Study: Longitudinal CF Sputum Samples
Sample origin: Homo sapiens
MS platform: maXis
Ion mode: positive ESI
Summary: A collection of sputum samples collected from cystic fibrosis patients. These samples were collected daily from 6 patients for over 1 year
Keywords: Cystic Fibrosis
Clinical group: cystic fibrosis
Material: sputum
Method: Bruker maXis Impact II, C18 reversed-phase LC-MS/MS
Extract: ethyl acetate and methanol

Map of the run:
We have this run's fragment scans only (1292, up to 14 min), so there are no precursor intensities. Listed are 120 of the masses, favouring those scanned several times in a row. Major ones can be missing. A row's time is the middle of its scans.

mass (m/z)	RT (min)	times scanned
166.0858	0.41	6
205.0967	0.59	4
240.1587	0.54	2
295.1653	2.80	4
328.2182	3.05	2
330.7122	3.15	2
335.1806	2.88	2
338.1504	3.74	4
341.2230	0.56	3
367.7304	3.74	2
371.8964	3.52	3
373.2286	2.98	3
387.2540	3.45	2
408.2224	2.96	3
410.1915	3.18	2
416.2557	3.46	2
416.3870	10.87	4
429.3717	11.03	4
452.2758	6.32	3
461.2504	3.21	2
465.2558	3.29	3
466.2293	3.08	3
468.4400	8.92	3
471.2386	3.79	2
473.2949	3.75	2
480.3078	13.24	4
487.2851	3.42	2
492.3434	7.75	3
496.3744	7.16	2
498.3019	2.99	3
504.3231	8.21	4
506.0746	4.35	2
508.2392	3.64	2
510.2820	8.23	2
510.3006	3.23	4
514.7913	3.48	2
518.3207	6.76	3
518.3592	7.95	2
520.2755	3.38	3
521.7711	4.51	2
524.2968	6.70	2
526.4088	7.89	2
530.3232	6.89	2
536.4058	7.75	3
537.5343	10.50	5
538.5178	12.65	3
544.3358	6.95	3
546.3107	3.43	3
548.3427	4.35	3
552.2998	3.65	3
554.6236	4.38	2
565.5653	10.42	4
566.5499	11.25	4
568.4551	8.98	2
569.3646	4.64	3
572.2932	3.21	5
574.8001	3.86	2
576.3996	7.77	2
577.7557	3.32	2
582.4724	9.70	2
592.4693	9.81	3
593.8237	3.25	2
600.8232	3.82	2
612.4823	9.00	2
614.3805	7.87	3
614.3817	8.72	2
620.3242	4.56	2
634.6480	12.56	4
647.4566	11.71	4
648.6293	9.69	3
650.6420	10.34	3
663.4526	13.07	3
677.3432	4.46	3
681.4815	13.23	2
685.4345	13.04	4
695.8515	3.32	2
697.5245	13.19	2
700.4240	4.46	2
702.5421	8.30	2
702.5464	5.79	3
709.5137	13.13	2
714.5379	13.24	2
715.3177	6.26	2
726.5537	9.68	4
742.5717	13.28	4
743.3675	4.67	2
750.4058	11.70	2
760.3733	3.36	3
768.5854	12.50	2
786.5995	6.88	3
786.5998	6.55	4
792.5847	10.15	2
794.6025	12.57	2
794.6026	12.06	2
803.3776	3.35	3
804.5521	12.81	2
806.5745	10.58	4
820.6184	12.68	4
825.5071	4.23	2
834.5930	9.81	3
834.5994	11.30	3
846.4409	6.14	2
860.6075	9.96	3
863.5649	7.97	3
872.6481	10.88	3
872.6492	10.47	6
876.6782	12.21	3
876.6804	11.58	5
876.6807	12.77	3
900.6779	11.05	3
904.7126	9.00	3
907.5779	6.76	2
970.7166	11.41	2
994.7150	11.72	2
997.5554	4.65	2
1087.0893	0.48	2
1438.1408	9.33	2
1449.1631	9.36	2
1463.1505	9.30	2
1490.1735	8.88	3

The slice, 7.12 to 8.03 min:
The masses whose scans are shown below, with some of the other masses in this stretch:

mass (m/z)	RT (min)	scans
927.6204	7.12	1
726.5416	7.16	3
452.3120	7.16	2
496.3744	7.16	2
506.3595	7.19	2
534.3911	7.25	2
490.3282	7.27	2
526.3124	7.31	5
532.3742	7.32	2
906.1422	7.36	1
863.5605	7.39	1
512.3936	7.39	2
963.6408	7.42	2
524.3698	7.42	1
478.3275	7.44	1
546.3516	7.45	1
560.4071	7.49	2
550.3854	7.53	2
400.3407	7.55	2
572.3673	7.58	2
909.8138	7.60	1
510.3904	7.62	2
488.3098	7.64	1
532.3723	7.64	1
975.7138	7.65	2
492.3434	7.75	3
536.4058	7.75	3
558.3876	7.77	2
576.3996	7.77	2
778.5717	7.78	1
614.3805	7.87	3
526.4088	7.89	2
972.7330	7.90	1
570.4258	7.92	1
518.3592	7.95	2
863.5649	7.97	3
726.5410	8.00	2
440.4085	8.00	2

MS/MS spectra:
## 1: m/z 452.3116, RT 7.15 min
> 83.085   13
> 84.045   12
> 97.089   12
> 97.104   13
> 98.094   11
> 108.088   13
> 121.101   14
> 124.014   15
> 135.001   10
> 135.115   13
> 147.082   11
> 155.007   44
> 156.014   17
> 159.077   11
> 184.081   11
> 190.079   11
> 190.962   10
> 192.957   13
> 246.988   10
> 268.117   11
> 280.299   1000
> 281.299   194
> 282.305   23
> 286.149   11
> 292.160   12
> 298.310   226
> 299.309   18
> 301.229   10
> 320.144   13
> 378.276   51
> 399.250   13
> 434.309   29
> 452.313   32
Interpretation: Best ion formula, uncertain: C22H47NO6P+. A better scan would help confirm this.
Fragment ions:
  280.299 C19H38N+
  298.310 C19H40NO+
  378.276 C19H41NO4P+
  452.313 precursor

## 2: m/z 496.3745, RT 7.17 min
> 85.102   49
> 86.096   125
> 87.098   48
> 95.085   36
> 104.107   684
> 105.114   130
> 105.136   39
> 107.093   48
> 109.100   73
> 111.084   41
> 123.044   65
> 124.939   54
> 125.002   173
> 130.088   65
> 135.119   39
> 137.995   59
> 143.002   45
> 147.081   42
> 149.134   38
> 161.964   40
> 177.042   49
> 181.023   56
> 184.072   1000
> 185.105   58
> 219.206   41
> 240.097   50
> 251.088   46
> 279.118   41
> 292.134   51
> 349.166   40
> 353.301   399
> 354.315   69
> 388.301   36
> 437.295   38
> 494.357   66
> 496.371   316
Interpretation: Tentatively the lipid LPC O-17:0 (C25H54NO6P, [M+H]+).
Fragment ions:
  86.096 C5H12N+
  104.107 C5H14NO+
  123.044 C7H7O2+
  137.995 C2H5NO4P+
  147.081 C10H11O+
  496.371 precursor

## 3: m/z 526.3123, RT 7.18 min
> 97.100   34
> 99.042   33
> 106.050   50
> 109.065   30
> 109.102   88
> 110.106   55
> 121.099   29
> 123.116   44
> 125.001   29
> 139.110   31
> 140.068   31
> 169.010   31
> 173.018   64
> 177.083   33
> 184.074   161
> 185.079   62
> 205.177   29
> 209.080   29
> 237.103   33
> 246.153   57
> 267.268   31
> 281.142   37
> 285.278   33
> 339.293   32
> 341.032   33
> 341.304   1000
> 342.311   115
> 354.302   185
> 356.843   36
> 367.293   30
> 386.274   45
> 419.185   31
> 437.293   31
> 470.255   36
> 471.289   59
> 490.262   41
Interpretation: Probably LPS 18:0, C24H48NO9P, as [M+H]+.
Fragment ions:
  106.050 C3H8NO3+
  123.116 C9H15+
  341.304 C21H41O3+

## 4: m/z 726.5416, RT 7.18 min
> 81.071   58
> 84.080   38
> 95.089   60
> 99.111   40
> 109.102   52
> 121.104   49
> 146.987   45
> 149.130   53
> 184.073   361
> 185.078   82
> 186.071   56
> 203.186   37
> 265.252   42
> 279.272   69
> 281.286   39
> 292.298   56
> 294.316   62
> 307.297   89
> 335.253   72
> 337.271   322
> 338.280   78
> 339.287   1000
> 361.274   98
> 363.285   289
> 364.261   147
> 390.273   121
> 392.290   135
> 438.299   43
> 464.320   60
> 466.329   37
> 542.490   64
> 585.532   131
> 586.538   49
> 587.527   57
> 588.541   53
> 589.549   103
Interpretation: Likely formula C41H76NO7P ([M+H]+, ion C41H77NO7P+). Class: Glycerophospholipids. A better scan would help confirm this.
Fragment ions:
  81.071 C6H9+
  265.252 C18H33O+
  292.298 C20H38N+
  338.280 C17H41NO3P+
  339.287 C21H39O3+
  361.274 C23H37O3+
  392.290 C20H43NO4P+
  542.490 C36H64NO2+

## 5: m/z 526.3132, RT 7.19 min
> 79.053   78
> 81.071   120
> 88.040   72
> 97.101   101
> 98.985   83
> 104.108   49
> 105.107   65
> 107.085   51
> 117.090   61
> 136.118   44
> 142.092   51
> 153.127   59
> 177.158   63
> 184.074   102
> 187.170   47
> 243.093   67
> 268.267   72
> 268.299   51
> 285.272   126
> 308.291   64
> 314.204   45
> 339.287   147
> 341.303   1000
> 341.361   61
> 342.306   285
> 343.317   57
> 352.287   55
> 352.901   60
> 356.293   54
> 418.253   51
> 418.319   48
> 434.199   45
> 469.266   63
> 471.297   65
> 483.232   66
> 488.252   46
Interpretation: Probably LPS 18:0, C24H48NO9P, as [M+H]+.
Fragment ions:
  79.053 C6H7+
  88.040 C3H6NO2+
  97.101 C7H13+
  107.085 C8H11+
  117.090 C6H13O2+
  153.127 C10H17O+
  268.299 C18H38N+
  341.303 C21H41O3+
  418.253 C17H41NO8P+

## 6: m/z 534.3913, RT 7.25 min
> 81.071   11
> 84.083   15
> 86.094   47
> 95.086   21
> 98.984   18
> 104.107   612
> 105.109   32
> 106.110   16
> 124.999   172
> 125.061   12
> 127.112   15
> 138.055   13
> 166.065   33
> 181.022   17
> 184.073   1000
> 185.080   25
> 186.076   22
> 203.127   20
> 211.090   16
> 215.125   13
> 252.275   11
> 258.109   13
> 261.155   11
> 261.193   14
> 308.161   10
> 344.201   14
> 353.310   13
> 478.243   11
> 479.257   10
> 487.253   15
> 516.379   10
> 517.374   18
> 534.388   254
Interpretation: Likely formula C28H56NO6P ([M+H]+, ion C28H57NO6P+). Class: Glycerophospholipids.
Fragment ions:
  104.107 C5H14NO+
  124.999 C2H6O4P+
  534.388 precursor

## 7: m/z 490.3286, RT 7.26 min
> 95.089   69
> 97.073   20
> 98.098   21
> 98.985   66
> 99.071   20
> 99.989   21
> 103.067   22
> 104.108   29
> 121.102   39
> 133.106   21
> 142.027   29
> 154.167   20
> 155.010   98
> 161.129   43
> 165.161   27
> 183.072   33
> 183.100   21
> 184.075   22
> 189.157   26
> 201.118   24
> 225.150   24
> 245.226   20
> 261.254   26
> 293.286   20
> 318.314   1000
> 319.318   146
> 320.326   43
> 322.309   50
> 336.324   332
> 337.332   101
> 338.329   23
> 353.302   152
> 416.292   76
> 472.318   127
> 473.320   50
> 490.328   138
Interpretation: Likely formula C25H48NO6P ([M+H]+, ion C25H49NO6P+). Class: Glycerophospholipids.
Possible structures for C25H48NO6P [M+H]+ (probability):
  CCC=CCC=CCC=CCCCCCCCCCCNCCOP(=O)(O)OCC(O)CO (in silico) (0.06)
  CCCCCCCCC=CCCCCCCCCC#COCC(O)COP(=O)(O)OCCN (0.04)
  none of these (0.90)
Fragment ions:
  98.985 H4O4P+
  155.010 C3H8O5P+
  318.314 C22H40N+
  322.309 C21H40NO+
  336.324 C22H42NO+
  416.292 C22H43NO4P+
  472.318 C25H47NO5P+
  490.328 precursor

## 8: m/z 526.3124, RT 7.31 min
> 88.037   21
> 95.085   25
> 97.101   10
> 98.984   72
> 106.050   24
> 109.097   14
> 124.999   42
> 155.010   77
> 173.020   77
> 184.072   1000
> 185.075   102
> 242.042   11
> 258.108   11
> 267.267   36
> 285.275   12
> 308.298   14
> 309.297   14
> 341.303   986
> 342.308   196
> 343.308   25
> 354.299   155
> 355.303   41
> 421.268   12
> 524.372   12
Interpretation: Tentatively the lipid LPS 18:0 (C24H48NO9P, [M+H]+).
Fragment ions:
  98.984 H4O4P+
  124.999 C2H6O4P+
  155.010 C3H8O5P+
  173.020 C3H10O6P+
  341.303 C21H41O3+
  354.299 C21H40NO3+

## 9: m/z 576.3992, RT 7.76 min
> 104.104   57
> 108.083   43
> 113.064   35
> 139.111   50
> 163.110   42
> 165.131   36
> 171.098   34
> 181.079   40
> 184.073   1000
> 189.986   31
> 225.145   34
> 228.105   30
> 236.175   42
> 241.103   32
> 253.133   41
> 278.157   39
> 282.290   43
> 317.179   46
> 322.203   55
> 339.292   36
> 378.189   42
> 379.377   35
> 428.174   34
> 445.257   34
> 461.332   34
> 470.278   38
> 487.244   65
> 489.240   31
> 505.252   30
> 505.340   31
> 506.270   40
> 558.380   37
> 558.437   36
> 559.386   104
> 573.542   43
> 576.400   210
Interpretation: Tentatively the lipid LPC 22:2 (C30H58NO7P, [M+H]+).
Fragment ions:
  139.111 C9H15O+
  576.400 precursor

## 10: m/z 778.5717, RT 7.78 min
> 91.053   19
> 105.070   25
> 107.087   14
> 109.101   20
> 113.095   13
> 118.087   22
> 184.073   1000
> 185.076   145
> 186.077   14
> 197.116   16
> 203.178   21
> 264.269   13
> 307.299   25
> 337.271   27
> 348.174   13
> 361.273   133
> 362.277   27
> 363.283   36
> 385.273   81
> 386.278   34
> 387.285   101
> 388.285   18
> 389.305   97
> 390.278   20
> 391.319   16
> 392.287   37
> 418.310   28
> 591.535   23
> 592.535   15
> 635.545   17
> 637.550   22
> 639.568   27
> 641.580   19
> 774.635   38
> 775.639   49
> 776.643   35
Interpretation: Best ion formula, uncertain: C45H81NO7P+.
Fragment ions:
  361.273 C23H37O3+
  385.273 C25H37O3+
  389.305 C25H41O3+

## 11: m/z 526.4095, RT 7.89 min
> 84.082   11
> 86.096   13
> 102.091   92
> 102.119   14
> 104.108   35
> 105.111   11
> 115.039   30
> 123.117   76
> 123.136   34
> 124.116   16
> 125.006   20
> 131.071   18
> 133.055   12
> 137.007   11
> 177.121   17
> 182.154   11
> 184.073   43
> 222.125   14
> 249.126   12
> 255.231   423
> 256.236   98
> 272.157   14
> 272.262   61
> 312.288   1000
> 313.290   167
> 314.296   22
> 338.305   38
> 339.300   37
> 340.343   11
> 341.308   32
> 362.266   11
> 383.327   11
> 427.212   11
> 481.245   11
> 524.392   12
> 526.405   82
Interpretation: Ranked ion formulas (unconfirmed): C30H56NO6+ 0.65. If C30H56NO6+: assigned ions: 312.288 C19H38NO2+, 255.231 C16H31O2+, 123.117 C9H15+, 102.091 C5H12NO+. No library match.

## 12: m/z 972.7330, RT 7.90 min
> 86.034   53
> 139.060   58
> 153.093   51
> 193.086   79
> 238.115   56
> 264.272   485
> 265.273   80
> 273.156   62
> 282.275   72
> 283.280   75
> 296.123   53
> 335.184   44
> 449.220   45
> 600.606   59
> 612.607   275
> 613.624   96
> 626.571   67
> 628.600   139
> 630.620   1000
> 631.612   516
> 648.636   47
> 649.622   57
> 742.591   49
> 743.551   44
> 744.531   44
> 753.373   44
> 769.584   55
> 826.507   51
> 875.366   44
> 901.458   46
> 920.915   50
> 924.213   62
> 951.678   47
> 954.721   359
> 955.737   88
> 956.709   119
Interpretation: Composition C54H102NO13+; not identified further. A better scan would help confirm this.

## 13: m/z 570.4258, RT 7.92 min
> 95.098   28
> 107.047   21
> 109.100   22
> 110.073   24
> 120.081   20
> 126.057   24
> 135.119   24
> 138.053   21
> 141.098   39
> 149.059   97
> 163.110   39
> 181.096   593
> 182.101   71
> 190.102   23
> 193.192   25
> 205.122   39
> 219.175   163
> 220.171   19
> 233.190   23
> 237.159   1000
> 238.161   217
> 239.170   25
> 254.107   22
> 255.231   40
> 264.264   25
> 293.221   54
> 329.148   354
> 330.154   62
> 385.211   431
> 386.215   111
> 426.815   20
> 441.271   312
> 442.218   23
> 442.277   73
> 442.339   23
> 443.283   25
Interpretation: Best ion formula, uncertain: C34H56N3O4+. This ion alone may not settle the call.
Fragment ions:
  149.059 C9H9O2+
  181.096 C9H13N2O2+
  237.159 C13H21N2O2+
  293.221 C17H29N2O2+
  329.148 C18H21N2O4+
  385.211 C22H29N2O4+

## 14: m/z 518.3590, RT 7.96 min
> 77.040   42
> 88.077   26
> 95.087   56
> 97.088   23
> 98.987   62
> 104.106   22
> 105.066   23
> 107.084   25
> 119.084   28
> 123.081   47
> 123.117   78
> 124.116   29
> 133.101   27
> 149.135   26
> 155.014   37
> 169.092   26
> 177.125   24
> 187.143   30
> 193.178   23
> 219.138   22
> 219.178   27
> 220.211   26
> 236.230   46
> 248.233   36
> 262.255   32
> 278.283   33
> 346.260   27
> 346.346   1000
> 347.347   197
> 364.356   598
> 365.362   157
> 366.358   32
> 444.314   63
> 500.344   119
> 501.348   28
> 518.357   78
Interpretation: Tentatively the lipid LPE O-22:3 (C27H52NO6P, [M+H]+). A better scan would help confirm this.
Fragment ions:
  123.117 C9H15+
  346.346 C24H44N+
  364.356 C24H46NO+
  518.357 precursor

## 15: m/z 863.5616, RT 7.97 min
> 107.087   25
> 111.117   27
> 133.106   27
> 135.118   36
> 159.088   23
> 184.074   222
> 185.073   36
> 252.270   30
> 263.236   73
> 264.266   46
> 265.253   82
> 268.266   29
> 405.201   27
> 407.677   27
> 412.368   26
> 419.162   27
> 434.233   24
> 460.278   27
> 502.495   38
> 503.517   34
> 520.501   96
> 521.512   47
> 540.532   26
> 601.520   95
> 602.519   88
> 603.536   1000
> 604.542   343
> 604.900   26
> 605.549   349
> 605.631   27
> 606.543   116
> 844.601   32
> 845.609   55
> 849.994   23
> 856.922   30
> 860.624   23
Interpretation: Best ion formula, uncertain: C45H84O13P+. A better scan would help confirm this.

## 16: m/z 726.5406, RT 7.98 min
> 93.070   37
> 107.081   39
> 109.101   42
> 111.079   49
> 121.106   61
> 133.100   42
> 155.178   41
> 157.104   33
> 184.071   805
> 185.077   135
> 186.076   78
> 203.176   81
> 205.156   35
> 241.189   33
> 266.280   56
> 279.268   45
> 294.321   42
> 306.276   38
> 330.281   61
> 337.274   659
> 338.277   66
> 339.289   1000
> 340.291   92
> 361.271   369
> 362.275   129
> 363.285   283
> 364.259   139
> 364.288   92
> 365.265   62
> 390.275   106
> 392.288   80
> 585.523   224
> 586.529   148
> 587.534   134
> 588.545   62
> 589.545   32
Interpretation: Best ion formula, uncertain: C41H77NO7P+. Class: Glycerophospholipids.
Fragment ions:
  109.101 C8H13+
  111.079 C7H11O+
  133.100 C10H13+
  155.178 C11H23+
  279.268 C19H35O+
  337.274 C21H37O3+
  339.289 C21H39O3+
  361.271 C23H37O3+
  364.259 C18H39NO4P+
  390.275 C20H41NO4P+
  585.523 C39H69O3+
  586.529 C35H73NO3P+

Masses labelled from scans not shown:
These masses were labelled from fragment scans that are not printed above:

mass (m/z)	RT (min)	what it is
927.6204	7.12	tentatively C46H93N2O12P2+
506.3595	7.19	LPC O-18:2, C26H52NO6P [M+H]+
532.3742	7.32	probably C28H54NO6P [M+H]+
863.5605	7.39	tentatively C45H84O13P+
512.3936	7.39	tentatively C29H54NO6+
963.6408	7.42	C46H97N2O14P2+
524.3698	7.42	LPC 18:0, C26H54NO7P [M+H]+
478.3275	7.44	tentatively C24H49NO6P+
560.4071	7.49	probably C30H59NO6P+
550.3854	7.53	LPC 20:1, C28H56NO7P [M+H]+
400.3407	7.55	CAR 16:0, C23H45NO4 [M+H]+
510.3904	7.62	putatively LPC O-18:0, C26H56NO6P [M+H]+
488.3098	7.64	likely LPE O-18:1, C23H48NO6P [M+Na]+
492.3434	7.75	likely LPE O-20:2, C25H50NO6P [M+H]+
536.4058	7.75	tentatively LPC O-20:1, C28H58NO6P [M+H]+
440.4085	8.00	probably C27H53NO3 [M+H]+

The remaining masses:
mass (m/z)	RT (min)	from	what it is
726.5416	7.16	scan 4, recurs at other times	probably C41H76NO7P [M+H]+ (perhaps background, or a peak's tail)
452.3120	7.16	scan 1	tentatively C22H47NO6P+
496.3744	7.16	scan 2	tentatively LPC O-17:0, C25H54NO6P [M+H]+
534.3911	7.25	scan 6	probably C28H56NO6P [M+H]+
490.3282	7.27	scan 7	probably C25H48NO6P [M+H]+
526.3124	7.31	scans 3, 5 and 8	likely LPS 18:0, C24H48NO9P [M+H]+
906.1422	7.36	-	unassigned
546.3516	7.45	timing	probably [M+Na]+ of the molecule that gives 524.3698 (LPC 18:0)
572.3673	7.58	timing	probably [M+Na]+ of the molecule that gives 550.3854 (LPC 20:1)
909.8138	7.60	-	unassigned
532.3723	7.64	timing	probably [M+Na]+ of the molecule that gives 510.3904 (putatively LPC O-18:0)
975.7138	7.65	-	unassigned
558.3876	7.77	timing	probably [M+Na]+ of the molecule that gives 536.4058 (tentatively LPC O-20:1)
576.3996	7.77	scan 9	tentatively LPC 22:2, C30H58NO7P [M+H]+
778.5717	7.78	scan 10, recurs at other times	tentatively C45H81NO7P+ (perhaps background, or a peak's tail)
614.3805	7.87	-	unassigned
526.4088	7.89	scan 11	unassigned
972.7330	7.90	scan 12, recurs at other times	probably C54H102NO13+ (perhaps background, or a peak's tail)
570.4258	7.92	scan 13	tentatively C34H56N3O4+
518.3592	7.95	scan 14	tentatively LPE O-22:3, C27H52NO6P [M+H]+
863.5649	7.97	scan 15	tentatively C45H84O13P+
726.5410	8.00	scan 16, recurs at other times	tentatively C41H77NO7P+ (perhaps background, or a peak's tail)

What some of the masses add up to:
- At 7.42 min, 2 masses probably come from one molecule, LPC 18:0 (C26H54NO7P): 524.3698 [M+H]+ and 546.3516 [M+Na]+.
- At 7.53 min, 2 masses probably come from one molecule, LPC 20:1 (C28H56NO7P): 550.3854 [M+H]+ and 572.3673 [M+Na]+.
- At 7.62 min, 2 masses probably come from one molecule, putatively LPC O-18:0 (C26H56NO6P): 510.3904 [M+H]+ and 532.3723 [M+Na]+.
- At 7.75 min, 2 masses probably come from one molecule, tentatively LPC O-20:1 (C28H58NO6P): 536.4058 [M+H]+ and 558.3876 [M+Na]+.